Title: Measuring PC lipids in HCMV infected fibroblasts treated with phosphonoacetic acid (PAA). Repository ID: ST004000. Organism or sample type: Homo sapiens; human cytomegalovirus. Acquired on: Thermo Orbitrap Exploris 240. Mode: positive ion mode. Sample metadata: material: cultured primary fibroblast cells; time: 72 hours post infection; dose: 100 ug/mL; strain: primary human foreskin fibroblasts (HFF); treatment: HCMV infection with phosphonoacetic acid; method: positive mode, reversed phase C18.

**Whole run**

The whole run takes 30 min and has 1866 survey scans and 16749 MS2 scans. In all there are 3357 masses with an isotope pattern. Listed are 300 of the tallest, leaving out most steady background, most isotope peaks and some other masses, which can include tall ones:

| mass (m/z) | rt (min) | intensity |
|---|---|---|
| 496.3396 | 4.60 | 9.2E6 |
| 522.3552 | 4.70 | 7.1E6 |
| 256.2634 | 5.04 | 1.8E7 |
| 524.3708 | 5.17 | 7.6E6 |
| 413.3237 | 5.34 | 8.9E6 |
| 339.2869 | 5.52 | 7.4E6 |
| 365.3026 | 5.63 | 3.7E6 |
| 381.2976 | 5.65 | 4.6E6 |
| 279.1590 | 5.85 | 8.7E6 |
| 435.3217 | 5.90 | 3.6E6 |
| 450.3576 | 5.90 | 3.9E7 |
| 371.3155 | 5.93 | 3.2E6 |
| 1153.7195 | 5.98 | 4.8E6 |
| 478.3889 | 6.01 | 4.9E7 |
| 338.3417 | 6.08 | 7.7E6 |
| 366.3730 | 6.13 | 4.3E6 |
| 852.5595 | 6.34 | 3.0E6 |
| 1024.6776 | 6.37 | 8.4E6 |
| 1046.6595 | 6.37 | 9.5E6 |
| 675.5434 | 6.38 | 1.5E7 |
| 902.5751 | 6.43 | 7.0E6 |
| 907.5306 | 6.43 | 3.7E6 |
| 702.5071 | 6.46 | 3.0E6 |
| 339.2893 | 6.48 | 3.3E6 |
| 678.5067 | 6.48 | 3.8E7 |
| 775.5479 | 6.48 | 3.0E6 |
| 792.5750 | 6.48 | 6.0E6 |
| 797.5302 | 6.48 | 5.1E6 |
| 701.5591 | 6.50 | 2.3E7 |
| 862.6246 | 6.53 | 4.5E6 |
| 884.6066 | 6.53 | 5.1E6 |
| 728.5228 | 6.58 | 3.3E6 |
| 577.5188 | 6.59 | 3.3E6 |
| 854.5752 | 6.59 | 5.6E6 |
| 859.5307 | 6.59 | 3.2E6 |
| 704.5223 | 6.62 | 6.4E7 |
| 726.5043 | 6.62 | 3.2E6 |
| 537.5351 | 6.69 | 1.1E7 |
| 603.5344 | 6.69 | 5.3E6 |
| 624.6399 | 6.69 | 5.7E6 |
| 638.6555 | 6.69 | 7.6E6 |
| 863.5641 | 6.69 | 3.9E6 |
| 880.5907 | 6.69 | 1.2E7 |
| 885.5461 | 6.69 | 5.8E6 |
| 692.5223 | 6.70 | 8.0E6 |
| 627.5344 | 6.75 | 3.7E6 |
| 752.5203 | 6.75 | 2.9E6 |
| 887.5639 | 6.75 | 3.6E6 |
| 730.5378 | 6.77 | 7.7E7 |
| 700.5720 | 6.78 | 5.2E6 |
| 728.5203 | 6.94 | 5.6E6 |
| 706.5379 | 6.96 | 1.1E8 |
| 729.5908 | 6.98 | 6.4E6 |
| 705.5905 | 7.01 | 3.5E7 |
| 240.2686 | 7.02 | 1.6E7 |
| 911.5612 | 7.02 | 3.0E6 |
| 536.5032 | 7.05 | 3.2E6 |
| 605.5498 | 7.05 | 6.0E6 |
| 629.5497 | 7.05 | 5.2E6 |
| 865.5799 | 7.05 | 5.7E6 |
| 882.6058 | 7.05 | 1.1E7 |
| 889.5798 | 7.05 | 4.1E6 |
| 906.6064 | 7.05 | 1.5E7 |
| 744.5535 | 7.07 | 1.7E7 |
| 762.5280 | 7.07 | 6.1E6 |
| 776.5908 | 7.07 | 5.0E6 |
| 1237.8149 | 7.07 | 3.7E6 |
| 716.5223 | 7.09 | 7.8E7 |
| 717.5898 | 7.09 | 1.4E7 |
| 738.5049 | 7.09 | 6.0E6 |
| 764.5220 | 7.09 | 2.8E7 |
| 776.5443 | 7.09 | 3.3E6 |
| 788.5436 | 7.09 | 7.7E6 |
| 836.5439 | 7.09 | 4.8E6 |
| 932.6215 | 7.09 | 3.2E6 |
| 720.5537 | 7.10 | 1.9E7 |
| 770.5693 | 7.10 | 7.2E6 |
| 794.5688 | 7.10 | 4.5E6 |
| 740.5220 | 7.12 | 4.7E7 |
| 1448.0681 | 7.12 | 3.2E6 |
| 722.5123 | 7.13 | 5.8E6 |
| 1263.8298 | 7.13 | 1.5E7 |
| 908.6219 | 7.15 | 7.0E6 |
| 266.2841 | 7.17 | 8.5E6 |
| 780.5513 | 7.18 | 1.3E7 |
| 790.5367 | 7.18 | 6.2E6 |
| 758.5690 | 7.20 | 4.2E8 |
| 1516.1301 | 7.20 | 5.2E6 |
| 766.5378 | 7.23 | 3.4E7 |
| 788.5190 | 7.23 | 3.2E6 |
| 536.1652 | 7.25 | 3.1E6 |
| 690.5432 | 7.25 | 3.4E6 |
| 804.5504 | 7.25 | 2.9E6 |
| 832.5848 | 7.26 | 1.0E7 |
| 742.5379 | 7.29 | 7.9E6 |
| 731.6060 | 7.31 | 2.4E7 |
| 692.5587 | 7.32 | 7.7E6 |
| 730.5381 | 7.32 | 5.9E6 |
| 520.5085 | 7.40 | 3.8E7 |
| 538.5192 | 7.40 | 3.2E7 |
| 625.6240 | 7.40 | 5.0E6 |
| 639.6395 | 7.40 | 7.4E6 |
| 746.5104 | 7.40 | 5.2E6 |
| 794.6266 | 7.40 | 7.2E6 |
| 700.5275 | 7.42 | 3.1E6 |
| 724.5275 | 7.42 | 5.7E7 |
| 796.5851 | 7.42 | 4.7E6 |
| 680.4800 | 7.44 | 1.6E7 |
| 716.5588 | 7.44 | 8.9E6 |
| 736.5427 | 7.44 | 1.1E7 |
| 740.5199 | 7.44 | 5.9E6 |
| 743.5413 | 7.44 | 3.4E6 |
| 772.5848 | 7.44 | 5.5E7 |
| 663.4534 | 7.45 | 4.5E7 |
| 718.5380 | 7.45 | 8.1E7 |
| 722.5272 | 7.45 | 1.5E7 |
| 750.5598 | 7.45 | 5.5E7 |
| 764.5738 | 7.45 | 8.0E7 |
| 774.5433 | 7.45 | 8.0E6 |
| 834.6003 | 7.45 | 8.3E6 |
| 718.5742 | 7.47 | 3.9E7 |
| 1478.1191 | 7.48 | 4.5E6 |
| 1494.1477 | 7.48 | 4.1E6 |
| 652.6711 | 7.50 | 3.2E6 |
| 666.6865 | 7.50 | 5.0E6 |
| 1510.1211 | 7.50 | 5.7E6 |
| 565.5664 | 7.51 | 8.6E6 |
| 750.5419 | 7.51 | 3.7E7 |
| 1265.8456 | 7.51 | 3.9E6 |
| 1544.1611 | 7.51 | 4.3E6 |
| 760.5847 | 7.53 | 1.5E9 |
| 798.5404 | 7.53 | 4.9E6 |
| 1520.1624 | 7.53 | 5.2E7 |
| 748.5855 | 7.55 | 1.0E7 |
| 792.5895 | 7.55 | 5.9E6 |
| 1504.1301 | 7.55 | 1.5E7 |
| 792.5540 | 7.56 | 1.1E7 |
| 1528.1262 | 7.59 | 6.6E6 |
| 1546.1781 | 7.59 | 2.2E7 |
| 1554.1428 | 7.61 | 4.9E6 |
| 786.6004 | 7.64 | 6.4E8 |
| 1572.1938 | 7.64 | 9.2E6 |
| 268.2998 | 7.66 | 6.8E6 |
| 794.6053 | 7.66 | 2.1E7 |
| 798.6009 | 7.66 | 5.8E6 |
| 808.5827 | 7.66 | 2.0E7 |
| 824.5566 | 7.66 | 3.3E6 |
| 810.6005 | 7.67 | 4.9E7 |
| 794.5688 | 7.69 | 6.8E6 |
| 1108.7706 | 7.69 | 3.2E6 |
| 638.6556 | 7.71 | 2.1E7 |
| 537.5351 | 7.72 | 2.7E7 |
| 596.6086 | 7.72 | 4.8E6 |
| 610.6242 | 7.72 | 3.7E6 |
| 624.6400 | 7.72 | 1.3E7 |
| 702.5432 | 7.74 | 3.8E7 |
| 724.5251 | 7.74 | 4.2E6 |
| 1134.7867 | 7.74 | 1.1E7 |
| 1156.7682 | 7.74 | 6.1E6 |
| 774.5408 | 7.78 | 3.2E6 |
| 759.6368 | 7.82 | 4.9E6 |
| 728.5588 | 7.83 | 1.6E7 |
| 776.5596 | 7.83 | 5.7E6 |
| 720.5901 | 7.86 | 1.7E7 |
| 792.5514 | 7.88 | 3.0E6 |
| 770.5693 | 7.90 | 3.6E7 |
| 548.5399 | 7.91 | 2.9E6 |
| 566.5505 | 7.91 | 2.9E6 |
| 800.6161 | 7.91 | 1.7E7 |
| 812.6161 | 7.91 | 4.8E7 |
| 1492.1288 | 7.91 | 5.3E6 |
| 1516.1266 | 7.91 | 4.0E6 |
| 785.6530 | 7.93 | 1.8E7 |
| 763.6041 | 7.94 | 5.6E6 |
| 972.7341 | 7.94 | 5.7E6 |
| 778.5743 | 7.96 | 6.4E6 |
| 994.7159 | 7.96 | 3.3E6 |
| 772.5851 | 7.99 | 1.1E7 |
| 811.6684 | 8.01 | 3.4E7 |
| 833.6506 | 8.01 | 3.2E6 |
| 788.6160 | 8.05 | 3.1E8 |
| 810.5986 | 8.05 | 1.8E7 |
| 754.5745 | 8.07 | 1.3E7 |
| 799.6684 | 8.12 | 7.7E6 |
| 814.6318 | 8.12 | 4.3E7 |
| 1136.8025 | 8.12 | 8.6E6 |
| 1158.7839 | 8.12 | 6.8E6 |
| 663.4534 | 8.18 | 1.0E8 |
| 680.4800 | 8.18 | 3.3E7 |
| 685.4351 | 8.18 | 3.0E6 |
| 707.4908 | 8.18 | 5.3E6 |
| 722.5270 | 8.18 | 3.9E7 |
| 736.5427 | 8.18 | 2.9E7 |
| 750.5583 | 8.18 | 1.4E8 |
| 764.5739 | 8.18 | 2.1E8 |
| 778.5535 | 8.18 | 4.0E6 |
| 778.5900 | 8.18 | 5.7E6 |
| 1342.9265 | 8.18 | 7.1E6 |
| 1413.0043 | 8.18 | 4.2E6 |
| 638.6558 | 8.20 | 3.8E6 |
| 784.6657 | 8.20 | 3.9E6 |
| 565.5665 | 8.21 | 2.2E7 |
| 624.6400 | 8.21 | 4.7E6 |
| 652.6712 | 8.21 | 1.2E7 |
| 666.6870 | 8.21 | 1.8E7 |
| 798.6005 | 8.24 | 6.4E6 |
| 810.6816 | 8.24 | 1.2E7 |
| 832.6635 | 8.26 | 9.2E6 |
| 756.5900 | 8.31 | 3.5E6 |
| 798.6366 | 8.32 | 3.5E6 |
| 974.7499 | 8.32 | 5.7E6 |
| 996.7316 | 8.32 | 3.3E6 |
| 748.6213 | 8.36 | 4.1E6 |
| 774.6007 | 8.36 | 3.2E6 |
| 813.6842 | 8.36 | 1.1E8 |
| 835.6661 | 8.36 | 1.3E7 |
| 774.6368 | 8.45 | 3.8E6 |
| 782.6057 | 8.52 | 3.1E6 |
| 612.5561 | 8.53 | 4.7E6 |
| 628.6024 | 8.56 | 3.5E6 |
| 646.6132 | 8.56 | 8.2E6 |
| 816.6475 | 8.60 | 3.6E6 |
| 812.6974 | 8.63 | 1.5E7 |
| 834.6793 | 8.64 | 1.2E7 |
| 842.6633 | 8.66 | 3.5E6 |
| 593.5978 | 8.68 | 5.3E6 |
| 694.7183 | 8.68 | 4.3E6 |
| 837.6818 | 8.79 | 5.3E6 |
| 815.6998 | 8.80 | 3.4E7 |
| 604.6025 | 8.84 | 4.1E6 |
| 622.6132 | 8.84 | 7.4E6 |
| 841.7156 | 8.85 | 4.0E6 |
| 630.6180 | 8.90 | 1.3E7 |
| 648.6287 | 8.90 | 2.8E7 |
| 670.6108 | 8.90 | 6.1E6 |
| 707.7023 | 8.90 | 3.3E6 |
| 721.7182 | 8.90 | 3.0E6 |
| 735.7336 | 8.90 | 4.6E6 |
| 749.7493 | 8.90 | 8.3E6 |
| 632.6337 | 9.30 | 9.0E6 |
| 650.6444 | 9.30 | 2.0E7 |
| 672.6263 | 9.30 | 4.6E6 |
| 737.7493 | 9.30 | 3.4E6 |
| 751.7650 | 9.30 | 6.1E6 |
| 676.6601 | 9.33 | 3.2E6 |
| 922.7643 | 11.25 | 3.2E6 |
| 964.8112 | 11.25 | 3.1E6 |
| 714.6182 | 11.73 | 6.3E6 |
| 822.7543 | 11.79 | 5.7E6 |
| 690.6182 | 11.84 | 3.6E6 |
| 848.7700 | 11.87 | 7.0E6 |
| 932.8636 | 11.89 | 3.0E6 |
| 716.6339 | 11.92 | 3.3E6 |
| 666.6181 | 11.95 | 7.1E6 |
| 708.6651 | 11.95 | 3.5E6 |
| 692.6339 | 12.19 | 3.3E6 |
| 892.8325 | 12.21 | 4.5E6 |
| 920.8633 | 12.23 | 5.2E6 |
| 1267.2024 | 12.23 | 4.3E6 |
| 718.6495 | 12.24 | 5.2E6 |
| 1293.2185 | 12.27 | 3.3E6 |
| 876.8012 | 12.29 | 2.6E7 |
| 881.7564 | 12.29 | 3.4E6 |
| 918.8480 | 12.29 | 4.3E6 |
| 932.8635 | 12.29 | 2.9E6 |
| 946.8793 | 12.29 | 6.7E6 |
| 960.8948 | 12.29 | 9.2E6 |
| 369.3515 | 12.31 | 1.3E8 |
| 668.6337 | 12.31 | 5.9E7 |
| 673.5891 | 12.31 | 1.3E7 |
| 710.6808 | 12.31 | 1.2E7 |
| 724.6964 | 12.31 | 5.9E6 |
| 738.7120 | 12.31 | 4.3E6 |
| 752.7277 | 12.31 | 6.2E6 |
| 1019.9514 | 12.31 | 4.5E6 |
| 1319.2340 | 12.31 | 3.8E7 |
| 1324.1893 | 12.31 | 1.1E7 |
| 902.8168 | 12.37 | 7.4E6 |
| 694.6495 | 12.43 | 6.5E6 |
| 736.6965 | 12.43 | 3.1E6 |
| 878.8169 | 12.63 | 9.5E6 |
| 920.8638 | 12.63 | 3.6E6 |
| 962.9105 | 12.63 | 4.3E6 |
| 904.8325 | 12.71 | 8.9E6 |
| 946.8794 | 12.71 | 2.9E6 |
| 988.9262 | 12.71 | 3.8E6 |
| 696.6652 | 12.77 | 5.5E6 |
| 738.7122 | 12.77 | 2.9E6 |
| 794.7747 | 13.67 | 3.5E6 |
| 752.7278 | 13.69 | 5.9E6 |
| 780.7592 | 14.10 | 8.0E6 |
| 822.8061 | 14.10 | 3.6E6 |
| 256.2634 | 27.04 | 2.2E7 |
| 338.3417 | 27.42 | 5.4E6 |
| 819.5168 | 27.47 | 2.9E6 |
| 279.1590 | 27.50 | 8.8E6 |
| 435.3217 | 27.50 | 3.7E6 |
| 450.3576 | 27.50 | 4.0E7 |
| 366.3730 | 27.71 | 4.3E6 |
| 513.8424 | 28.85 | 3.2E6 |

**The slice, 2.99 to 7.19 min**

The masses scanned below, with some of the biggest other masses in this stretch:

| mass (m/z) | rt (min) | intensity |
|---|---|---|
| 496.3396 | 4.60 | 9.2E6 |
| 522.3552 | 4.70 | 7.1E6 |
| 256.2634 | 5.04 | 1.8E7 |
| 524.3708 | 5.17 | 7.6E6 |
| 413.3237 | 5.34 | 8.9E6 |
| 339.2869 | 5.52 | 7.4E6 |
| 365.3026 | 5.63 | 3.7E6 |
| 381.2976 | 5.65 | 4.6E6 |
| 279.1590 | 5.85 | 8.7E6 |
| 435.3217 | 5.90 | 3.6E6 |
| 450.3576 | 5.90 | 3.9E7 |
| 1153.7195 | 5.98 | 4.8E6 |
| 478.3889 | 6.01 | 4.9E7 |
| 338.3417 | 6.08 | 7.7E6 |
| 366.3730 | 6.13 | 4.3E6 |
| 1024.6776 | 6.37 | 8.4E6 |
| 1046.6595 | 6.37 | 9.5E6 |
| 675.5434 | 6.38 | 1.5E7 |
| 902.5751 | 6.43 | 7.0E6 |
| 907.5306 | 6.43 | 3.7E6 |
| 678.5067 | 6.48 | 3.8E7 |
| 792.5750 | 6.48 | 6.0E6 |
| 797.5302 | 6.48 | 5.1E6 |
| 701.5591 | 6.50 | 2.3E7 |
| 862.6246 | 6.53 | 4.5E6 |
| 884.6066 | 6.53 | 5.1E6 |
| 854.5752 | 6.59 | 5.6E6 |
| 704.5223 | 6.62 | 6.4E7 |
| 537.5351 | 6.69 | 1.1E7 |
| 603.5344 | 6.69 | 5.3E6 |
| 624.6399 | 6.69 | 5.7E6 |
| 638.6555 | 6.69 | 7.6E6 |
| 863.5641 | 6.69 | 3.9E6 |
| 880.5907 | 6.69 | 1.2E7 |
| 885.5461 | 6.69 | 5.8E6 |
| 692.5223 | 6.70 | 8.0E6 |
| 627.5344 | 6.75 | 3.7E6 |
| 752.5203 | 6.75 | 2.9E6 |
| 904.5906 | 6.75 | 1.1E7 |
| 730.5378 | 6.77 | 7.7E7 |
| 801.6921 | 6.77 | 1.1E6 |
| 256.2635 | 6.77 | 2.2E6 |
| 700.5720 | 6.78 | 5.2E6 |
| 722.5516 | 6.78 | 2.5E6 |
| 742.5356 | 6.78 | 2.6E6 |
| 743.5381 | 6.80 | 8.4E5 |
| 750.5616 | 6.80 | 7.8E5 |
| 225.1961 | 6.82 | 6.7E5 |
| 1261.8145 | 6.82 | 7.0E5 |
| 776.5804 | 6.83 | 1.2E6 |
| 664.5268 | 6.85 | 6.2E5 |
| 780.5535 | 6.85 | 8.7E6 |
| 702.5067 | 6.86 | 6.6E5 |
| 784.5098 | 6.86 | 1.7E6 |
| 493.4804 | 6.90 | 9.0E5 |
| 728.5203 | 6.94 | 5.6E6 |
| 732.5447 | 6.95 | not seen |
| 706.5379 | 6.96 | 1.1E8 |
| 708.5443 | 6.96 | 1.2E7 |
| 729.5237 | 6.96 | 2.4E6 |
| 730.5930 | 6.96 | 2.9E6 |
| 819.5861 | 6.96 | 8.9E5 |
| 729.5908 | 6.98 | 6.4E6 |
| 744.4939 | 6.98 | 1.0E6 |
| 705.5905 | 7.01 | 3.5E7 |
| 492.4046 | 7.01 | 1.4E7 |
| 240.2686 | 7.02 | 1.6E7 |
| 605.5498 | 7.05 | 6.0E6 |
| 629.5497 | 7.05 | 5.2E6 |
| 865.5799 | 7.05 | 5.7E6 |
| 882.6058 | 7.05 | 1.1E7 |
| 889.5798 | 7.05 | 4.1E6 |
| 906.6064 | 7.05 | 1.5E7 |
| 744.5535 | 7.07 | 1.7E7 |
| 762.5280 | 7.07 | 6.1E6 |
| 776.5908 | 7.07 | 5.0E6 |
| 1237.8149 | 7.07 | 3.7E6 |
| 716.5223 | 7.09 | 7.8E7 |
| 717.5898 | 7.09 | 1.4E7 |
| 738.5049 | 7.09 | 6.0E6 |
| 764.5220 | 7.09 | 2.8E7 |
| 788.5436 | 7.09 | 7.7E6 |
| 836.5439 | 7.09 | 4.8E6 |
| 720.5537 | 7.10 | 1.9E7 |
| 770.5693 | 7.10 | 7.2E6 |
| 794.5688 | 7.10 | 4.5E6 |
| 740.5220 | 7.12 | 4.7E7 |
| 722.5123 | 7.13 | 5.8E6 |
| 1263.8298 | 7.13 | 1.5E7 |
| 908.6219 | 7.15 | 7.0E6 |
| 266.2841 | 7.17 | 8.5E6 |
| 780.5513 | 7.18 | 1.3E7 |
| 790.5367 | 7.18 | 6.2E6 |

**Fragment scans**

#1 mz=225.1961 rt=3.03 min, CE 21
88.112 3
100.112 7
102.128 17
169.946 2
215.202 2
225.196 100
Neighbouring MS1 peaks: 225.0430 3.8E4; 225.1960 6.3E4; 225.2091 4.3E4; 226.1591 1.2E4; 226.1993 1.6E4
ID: Likely formula C13H24N2O ([M+H]+, ion C13H25N2O+). The spectrum may be mixed.
Annotated peaks:
- m/z 88.112 C5H14N+
- m/z 100.112 C6H14N+
- m/z 102.128 C6H16N+
- m/z 225.196 precursor
Candidates for C13H24N2O [M+H]+, with the chance of each:
- Dicyclohexylurea, O=C(NC1CCCCC1)NC1CCCCC1 (0.46)
- something else (0.54)

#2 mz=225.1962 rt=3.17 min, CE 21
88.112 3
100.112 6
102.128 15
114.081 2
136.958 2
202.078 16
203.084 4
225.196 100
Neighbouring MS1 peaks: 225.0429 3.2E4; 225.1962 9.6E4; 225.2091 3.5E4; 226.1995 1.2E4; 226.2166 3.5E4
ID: Ion formula probably C13H25N2O+.

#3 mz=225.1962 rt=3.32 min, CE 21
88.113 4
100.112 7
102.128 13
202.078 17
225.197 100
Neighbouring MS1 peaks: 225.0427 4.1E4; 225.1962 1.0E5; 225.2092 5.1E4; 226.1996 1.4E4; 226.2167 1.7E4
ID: Ion formula probably C13H25N2O+.
Annotated peaks:
- m/z 88.113 C5H14N+
- m/z 100.112 C6H14N+
- m/z 102.128 C6H16N+
- m/z 225.197 precursor
Candidates for C13H24N2O [M+H]+, with the chance of each:
- Dicyclohexylurea, O=C(NC1CCCCC1)NC1CCCCC1 (0.41)
- something else (0.59)

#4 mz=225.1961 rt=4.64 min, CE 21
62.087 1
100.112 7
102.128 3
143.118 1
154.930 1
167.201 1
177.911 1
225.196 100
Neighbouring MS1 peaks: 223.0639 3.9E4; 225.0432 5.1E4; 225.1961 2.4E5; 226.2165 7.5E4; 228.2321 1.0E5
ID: Likely Dicyclohexylurea, O=C(NC1CCCCC1)NC1CCCCC1 (C13H24N2O, [M+H]+). Class: Organic carbonic acids and derivatives.
Annotated peaks:
- m/z 100.112 C6H14N+ (*NC1CCCCC1)
- m/z 102.128 C6H16N+
- m/z 143.118 C7H15N2O+ (*NC(=O)NC1CCCCC1)
- m/z 225.196 precursor
Candidates for C13H24N2O [M+H]+, with the chance of each:
- Dicyclohexylurea, O=C(NC1CCCCC1)NC1CCCCC1 (0.89)
- something else (0.11)

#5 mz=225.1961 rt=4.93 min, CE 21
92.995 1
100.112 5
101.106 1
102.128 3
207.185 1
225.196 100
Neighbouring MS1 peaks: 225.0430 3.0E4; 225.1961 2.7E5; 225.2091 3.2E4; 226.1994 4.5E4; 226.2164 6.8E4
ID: Likely formula C13H24N2O ([M+H]+, ion C13H25N2O+).
Annotated peaks:
- m/z 100.112 C6H14N+
- m/z 102.128 C6H16N+
- m/z 207.185 C13H23N2+ (loss of H2O)
- m/z 225.196 precursor
Candidates for C13H24N2O [M+H]+, with the chance of each:
- Dicyclohexylurea, O=C(NC1CCCCC1)NC1CCCCC1 (0.36)
- something else (0.64)

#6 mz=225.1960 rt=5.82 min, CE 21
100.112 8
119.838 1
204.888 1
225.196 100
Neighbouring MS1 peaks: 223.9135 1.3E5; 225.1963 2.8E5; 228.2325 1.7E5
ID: Tentatively Dicyclohexylurea, O=C(NC1CCCCC1)NC1CCCCC1 or a related isomer (C13H24N2O, [M+H]+).
Annotated peaks:
- m/z 100.112 C6H14N+
- m/z 225.196 precursor
Candidates for C13H24N2O [M+H]+, with the chance of each:
- Dicyclohexylurea, O=C(NC1CCCCC1)NC1CCCCC1 (0.41)
- something else (0.59)

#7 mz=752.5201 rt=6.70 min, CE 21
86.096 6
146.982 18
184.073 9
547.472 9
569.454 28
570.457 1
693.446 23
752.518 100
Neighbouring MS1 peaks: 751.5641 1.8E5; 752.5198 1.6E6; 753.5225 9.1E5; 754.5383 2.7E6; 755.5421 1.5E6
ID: Ion formula probably C40H76NNaO8P+. Class: Glycerophospholipids.
Annotated peaks:
- m/z 86.096 C5H12N+
- m/z 146.982 C2H5NaO4P+
- m/z 547.472 C35H63O4+
- m/z 693.446 C37H67NaO8P+ (loss of C3H9N)
- m/z 752.518 precursor

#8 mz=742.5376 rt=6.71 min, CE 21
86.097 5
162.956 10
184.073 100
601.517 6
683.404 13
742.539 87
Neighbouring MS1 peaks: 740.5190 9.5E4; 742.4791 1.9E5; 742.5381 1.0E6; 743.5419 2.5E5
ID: Ion formula probably C41H77NO8P+. Class: Glycerophospholipids.
Annotated peaks:
- m/z 86.097 C5H12N+
- m/z 184.073 C5H15NO4P+
- m/z 601.517 C39H69O4+
- m/z 742.539 precursor

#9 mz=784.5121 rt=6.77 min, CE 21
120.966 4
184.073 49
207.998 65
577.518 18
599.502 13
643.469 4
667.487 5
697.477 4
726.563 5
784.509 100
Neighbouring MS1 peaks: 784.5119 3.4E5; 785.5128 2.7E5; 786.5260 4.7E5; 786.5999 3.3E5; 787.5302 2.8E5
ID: Likely formula C40H76NO10P ([M+Na]+, ion C40H76NNaO10P+). Class: Glycerophospholipids.
Annotated peaks:
- m/z 207.998 C3H8NNaO6P+
- m/z 697.477 C37H71NaO8P+ (loss of C3H5NO2)
- m/z 784.509 precursor

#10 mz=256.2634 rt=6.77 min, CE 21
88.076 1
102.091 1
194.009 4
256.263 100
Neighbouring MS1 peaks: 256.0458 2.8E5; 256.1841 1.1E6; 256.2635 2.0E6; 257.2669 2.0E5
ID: Ion formula probably C16H34NO+. Possibly formed in the source.

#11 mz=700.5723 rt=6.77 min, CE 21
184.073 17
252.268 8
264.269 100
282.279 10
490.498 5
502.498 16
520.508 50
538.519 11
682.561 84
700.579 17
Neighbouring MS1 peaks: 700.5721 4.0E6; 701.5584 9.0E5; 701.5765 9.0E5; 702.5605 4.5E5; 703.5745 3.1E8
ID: HexCer 18:1;O2/16:0, C40H77NO8, [M+H]+; hexosylceramide by its class-specific fragments.
Annotated peaks:
- m/z 252.268 C17H34N+
- m/z 264.269 C18H34N+
- m/z 282.279 C18H36NO+
- m/z 490.498 C33H64NO+
- m/z 502.498 C34H64NO+
- m/z 520.508 C34H66NO2+
- m/z 538.519 C34H68NO3+
- m/z 682.561 C40H76NO7+ (loss of H2O)
- m/z 700.579 precursor

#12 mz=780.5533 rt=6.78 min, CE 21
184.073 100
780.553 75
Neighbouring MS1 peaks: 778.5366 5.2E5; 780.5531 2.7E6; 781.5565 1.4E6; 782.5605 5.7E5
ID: Probably PC 36:5, C44H78NO8P, as [M+H]+.
Annotated peaks:
- m/z 184.073 C5H15NO4P+
- m/z 780.553 precursor

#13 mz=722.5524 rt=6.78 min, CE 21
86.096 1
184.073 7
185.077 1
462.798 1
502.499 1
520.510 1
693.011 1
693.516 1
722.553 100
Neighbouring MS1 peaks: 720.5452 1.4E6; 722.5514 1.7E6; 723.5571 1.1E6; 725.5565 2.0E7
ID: Elutes with scan 11, and the two masses fit one molecule, C40H77NO8, as [M+H]+ there and [M+Na]+ here. Without that clue: Candidate ion formulas, none certain: C40H77NNaO8+, score 0.14.

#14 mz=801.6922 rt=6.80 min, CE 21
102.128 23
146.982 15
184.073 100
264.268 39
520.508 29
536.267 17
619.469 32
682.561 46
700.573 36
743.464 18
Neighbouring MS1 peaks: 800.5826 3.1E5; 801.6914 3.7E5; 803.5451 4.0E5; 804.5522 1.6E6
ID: No confident match or formula.

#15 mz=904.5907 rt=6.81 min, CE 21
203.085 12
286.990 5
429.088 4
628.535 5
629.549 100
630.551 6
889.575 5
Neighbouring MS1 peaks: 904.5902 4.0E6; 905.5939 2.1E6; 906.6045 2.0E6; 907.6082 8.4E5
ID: Probably PI 38:4, C47H83O13P, as [M+NH4]+. This ion alone may not settle the call.
Annotated peaks:
- m/z 203.085 C16H11+
- m/z 629.549 C41H73O4+

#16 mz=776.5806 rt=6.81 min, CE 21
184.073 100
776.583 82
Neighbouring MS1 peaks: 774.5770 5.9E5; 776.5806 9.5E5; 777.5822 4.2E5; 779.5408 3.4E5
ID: A weak lead: PC 34:1;O, C42H82NO9P, [M+H]+.
Annotated peaks:
- m/z 184.073 C5H15NO4P+
- m/z 776.583 precursor

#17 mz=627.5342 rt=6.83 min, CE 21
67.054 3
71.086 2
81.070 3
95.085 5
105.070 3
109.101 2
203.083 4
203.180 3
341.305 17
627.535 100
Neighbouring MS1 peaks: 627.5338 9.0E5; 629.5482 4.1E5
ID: Ion formula probably C41H71O4+.
Annotated peaks:
- m/z 67.054 C5H7+
- m/z 71.086 C5H11+
- m/z 81.070 C6H9+
- m/z 95.085 C7H11+
- m/z 105.070 C8H9+
- m/z 109.101 C8H13+
- m/z 203.180 C15H23+
- m/z 341.305 C21H41O3+
- m/z 627.535 precursor

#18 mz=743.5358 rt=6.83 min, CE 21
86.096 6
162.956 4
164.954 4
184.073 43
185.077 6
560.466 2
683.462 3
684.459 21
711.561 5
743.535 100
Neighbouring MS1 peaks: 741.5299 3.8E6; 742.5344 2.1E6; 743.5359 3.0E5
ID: Ion formula probably C40H76N2O8P+. This ion alone may not settle the call.
Annotated peaks:
- m/z 86.096 C5H12N+
- m/z 184.073 C5H15NO4P+
- m/z 560.466 C35H62NO4+
- m/z 684.459 C37H67NO8P+ (loss of C3H9N)
- m/z 743.535 precursor

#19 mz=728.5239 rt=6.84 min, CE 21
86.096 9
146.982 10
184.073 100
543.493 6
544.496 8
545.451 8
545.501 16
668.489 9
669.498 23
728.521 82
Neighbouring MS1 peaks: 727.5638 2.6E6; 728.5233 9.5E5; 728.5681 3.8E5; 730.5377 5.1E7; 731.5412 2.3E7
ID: Likely formula C40H74NO8P ([M+H]+, ion C40H75NO8P+). Class: Glycerophospholipids. This scan alone may not settle the call.
Annotated peaks:
- m/z 86.096 C5H12N+
- m/z 184.073 C5H15NO4P+
- m/z 728.521 precursor

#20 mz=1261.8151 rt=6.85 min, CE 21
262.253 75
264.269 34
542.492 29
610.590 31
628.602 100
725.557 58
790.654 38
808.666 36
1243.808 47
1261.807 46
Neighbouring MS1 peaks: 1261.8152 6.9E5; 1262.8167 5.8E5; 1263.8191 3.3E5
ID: Ion formula C65H117N2O21+; adduct and structure open.

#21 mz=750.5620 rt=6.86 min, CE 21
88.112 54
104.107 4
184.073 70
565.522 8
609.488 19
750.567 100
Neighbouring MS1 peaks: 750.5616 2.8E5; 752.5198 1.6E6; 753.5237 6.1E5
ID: No annotation.

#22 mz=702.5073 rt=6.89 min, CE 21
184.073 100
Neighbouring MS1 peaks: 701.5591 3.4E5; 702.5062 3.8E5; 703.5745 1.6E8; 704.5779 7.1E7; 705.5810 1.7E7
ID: Tentatively CCCCC=CCCCCCCCC(=O)OC(COC(=O)CCCCCCCC=CCCCCCCCC)COP(=O)(O)OCCNC or a related isomer (C38H72NO8P, [M+H]+). Class: Glycerophospholipids.
Annotated peaks:
- m/z 184.073 C5H15NO4P+

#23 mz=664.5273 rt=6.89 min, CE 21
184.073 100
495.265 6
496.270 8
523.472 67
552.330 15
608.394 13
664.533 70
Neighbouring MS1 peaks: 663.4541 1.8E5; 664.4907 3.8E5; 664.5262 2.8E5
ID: Candidate ion formulas, none certain: C36H75NO7P+, score 0.61. If right, neutral C36H74NO7P, [M+H]+. Under C36H75NO7P+: fragments: 523.472 C33H63O4+, 184.073 C5H15NO4P+. The spectrum may be mixed.

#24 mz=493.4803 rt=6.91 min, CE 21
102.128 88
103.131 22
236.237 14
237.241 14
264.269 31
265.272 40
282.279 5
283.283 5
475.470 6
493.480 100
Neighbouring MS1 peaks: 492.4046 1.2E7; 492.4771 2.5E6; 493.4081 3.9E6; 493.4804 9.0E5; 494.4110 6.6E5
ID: Probably Cer 32:1;O2, C32H63NO3, as [M+H-H2O]+. What was isolated is the M+1 isotope of that ion. The spectrum may be mixed.

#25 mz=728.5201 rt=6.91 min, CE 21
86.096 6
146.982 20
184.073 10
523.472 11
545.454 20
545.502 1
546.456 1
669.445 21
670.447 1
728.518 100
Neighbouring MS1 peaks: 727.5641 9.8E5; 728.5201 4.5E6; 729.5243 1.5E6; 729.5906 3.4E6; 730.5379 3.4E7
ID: Ion formula probably C38H76NNaO8P+. Class: Glycerophospholipids.
Annotated peaks:
- m/z 86.096 C5H12N+
- m/z 146.982 C2H5NaO4P+
- m/z 523.472 C33H63O4+
- m/z 545.454 C33H62NaO4+
- m/z 669.445 C35H67NaO8P+ (loss of C3H9N)
- m/z 728.518 precursor

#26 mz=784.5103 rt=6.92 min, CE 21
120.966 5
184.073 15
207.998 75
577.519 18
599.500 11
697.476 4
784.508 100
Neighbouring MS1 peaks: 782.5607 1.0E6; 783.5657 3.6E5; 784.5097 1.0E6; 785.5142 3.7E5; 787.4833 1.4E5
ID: Likely formula C40H76NO10P ([M+Na]+, ion C40H76NNaO10P+). Class: Glycerophospholipids.
Annotated peaks:
- m/z 207.998 C3H8NNaO6P+
- m/z 577.519 C37H69O4+
- m/z 599.500 C37H68NaO4+
- m/z 784.508 precursor

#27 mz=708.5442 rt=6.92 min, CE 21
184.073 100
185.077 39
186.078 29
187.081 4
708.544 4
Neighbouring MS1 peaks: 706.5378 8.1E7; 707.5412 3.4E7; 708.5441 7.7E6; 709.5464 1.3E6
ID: A weak lead: PC 30:0, C38H76NO8P, [M+H]+. What was isolated is the M+2 isotope of that ion.

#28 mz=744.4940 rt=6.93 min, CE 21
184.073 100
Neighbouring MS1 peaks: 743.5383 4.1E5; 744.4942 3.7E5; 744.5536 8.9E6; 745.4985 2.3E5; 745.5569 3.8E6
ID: Elutes with scan 25, and the two masses fit one molecule, C38H76NO8P, as [M+Na]+ there and [M+K]+ here. Probably PC 30:0, C38H76NO8P, as [M+K]+. This ion alone may not settle the call. The spectrum may be mixed.

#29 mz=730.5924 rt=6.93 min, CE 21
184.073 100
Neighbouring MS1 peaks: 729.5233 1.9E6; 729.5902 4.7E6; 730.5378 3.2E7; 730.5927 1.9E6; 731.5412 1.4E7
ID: Probably SM 36:2;O2, C41H81N2O6P, as [M+H]+. What was isolated is the M+1 isotope of that ion. The spectrum may be mixed.

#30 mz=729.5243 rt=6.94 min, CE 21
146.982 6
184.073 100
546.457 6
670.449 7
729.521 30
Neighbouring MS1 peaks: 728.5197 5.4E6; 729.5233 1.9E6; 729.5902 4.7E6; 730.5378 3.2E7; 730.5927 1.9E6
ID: Ion formula probably C38H76NNaO8P+. Class: Glycerophospholipids. What was isolated is the M+1 isotope of that ion. The spectrum may be mixed.

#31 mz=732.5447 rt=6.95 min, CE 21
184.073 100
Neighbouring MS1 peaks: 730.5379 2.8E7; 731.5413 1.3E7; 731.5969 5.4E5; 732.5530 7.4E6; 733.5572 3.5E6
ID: Ion formula probably C40H77NO8P+. What was isolated is the M+2 isotope of that ion.

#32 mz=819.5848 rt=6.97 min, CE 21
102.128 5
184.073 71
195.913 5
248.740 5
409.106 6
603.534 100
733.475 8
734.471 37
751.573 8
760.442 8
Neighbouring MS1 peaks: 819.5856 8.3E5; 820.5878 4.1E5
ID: Probably PS 37:2, C43H80NO10P, as [M+NH4]+. This ion alone may not settle the call.
Annotated peaks:
- m/z 102.128 C6H16N+
- m/z 184.073 C5H15NO4P+
- m/z 603.534 C39H71O4+
- m/z 733.475 C37H70N2O10P+ (loss of C6H14)

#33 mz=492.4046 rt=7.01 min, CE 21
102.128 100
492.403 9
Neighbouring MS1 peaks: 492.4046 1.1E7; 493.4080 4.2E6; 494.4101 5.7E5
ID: Ion formula probably C30H54NO4+.

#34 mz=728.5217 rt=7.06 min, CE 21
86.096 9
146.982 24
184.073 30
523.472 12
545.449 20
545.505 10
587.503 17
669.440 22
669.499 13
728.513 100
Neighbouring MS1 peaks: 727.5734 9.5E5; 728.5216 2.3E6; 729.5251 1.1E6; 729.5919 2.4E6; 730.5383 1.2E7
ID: Elutes with scan 28, and together they fit one molecule, C38H76NO8P, as [M+K]+ there and [M+Na]+ here. Without that clue: Neutral losses: C2H8NO4P to 587.503.

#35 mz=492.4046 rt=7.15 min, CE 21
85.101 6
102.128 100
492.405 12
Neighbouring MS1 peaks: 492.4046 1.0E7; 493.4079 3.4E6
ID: Ion formula probably C30H54NO4+.
Annotated peaks:
- m/z 85.101 C6H13+
- m/z 102.128 C6H16N+
- m/z 492.405 precursor

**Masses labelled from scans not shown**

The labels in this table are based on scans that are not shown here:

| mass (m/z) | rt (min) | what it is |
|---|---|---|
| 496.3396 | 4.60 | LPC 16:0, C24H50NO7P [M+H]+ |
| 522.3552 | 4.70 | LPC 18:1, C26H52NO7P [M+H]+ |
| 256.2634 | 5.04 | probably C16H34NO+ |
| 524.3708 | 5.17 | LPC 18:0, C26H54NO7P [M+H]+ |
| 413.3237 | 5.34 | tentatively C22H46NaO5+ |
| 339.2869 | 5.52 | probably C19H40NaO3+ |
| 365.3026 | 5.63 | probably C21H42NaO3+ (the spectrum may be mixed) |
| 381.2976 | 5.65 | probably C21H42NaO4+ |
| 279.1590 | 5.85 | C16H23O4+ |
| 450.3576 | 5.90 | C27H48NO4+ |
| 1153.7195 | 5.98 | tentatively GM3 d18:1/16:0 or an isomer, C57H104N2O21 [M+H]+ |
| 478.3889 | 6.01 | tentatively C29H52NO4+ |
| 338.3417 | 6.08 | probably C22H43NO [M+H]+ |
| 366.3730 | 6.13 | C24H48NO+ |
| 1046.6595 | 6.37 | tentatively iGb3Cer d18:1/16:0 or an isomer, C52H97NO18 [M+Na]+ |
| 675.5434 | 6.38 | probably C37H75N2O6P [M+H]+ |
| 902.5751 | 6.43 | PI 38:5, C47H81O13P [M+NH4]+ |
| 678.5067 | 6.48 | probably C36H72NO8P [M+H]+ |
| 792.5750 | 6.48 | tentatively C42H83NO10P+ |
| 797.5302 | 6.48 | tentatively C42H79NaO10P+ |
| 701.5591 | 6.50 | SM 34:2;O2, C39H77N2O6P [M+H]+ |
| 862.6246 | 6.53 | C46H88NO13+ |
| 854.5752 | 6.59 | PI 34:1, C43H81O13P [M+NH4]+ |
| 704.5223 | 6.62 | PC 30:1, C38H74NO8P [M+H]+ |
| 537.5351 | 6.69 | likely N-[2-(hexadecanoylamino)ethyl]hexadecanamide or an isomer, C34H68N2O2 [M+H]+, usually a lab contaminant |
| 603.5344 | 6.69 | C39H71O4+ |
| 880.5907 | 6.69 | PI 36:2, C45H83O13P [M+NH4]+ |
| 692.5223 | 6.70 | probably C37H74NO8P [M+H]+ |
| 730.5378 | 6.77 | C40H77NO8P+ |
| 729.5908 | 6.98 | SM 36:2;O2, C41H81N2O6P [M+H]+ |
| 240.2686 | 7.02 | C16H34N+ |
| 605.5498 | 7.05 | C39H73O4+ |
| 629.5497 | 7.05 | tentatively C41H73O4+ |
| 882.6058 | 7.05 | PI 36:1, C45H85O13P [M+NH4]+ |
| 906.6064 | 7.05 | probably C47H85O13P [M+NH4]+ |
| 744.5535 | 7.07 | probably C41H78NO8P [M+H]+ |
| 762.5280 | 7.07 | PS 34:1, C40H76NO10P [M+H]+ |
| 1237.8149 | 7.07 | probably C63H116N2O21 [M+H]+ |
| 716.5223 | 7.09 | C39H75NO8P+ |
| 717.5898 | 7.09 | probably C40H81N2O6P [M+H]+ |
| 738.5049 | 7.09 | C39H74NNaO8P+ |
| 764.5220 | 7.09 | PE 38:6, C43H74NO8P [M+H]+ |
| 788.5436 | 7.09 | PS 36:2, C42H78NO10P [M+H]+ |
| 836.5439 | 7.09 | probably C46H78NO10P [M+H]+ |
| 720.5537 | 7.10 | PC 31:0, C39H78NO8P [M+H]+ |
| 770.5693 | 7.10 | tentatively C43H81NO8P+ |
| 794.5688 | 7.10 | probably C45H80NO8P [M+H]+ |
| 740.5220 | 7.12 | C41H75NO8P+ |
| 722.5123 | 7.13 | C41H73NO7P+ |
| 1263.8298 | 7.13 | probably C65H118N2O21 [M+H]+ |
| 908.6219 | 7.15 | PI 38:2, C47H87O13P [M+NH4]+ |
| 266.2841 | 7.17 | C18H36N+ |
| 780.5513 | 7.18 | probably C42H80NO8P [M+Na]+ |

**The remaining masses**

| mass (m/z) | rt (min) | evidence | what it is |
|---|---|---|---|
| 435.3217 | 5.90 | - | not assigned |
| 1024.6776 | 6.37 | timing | probably [M+H]+ of the molecule that gives 1046.6595 (tentatively iGb3Cer d18:1/16:0 or an isomer) |
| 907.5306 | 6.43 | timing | probably [M+Na]+ of the molecule that gives 902.5751 (PI 38:5) |
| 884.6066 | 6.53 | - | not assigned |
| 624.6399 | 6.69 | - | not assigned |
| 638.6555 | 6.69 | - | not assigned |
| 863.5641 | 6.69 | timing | probably [M+H]+ of the molecule that gives 880.5907 (PI 36:2) |
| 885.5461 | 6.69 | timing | probably [M+Na]+ of the molecule that gives 880.5907 (PI 36:2) |
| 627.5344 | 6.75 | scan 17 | tentatively C41H71O4+ |
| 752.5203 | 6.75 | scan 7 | tentatively C40H76NNaO8P+ |
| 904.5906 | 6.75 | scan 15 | likely PI 38:4, C47H83O13P [M+NH4]+ |
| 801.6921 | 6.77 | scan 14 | not assigned |
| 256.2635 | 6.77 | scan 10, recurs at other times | tentatively C16H34NO+ (perhaps background, or a peak's tail) |
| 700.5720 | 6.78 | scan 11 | HexCer 18:1;O2/16:0, C40H77NO8 [M+H]+ |
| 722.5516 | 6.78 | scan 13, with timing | probably [M+Na]+ of the molecule that gives 700.5720 (HexCer 18:1;O2/16:0) |
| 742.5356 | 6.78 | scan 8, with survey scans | probably an isotope peak of 741.5298, and not the ion that its scan alone suggests |
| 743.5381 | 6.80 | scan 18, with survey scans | probably an isotope peak of 741.5298, and not the ion that its scan alone suggests |
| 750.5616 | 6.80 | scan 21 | not assigned |
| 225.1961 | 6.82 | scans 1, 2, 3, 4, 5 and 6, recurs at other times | likely Dicyclohexylurea, C13H24N2O [M+H]+, usually a lab contaminant (perhaps background, or a peak's tail) |
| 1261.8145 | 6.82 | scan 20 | probably C65H117N2O21+ |
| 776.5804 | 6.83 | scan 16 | tentatively PC 34:1;O, C42H82NO9P [M+H]+ |
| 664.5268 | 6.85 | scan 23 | not assigned |
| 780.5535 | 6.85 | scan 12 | likely PC 36:5, C44H78NO8P [M+H]+ |
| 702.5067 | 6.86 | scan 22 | tentatively CCCCC=CCCCCCCCC(=O)OC(COC(=O)CCCCCCCC=CCCCCCCCC)COP(=O)(O)OCCNC or an isomer, C38H72NO8P [M+H]+ |
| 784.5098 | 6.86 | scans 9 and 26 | probably C40H76NO10P [M+Na]+ |
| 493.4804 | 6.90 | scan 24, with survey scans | probably an isotope peak of 492.4772 |
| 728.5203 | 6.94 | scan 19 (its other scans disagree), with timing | probably C40H74NO8P [M+H]+, though it may just be [M+Na]+ of the molecule that gives 744.4939 (likely PC 30:0) |
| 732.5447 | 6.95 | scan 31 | perhaps an isotope peak of C40H77NO8P+ (not in the survey scan, so doubtful) |
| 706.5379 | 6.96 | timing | probably [M+H]+ of the molecule that gives 744.4939 (likely PC 30:0) |
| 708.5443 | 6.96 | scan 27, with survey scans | probably an isotope peak of 706.5379 |
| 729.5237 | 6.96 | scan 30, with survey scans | probably an isotope peak of 728.5203 |
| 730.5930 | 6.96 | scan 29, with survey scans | probably an isotope peak of 729.5908 |
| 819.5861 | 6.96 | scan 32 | likely PS 37:2, C43H80NO10P [M+NH4]+ |
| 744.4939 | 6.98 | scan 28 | likely PC 30:0, C38H76NO8P [M+K]+ (the spectrum may be mixed) |
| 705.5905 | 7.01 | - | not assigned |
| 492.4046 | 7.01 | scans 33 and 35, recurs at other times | tentatively C30H54NO4+ (perhaps background, or a peak's tail) |
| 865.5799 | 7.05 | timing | probably [M+H]+ of the molecule that gives 882.6058 (PI 36:1) |
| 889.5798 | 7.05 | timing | probably [M+H]+ of the molecule that gives 906.6064 (C47H85O13P) |
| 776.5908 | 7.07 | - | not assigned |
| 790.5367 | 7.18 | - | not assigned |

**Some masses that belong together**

- At 6.37 min, 2 masses probably come from one molecule, tentatively iGb3Cer d18:1/16:0 or an isomer (C52H97NO18): 1046.6595 [M+Na]+ and 1024.6776 [M+H]+.
- At 6.43 min, 2 masses probably come from one molecule, PI 38:5 (C47H81O13P): 902.5751 [M+NH4]+ and 907.5306 [M+Na]+.
- At 6.69 min, 3 masses probably come from one molecule, PI 36:2 (C45H83O13P): 880.5907 [M+NH4]+, 863.5641 [M+H]+ and 885.5461 [M+Na]+.
- At 6.78 min, 2 masses probably come from one molecule, HexCer 18:1;O2/16:0 (C40H77NO8): 700.5720 [M+H]+ and 722.5516 [M+Na]+.
- At 6.98 min, 2 masses probably come from one molecule, likely PC 30:0 (C38H76NO8P): 744.4939 [M+K]+ and 706.5379 [M+H]+.
- At 7.05 min, 2 masses probably come from one molecule, PI 36:1 (C45H85O13P): 882.6058 [M+NH4]+ and 865.5799 [M+H]+.
- At 7.05 min, 2 masses probably come from one molecule, C47H85O13P: 906.6064 [M+NH4]+ and 889.5798 [M+H]+.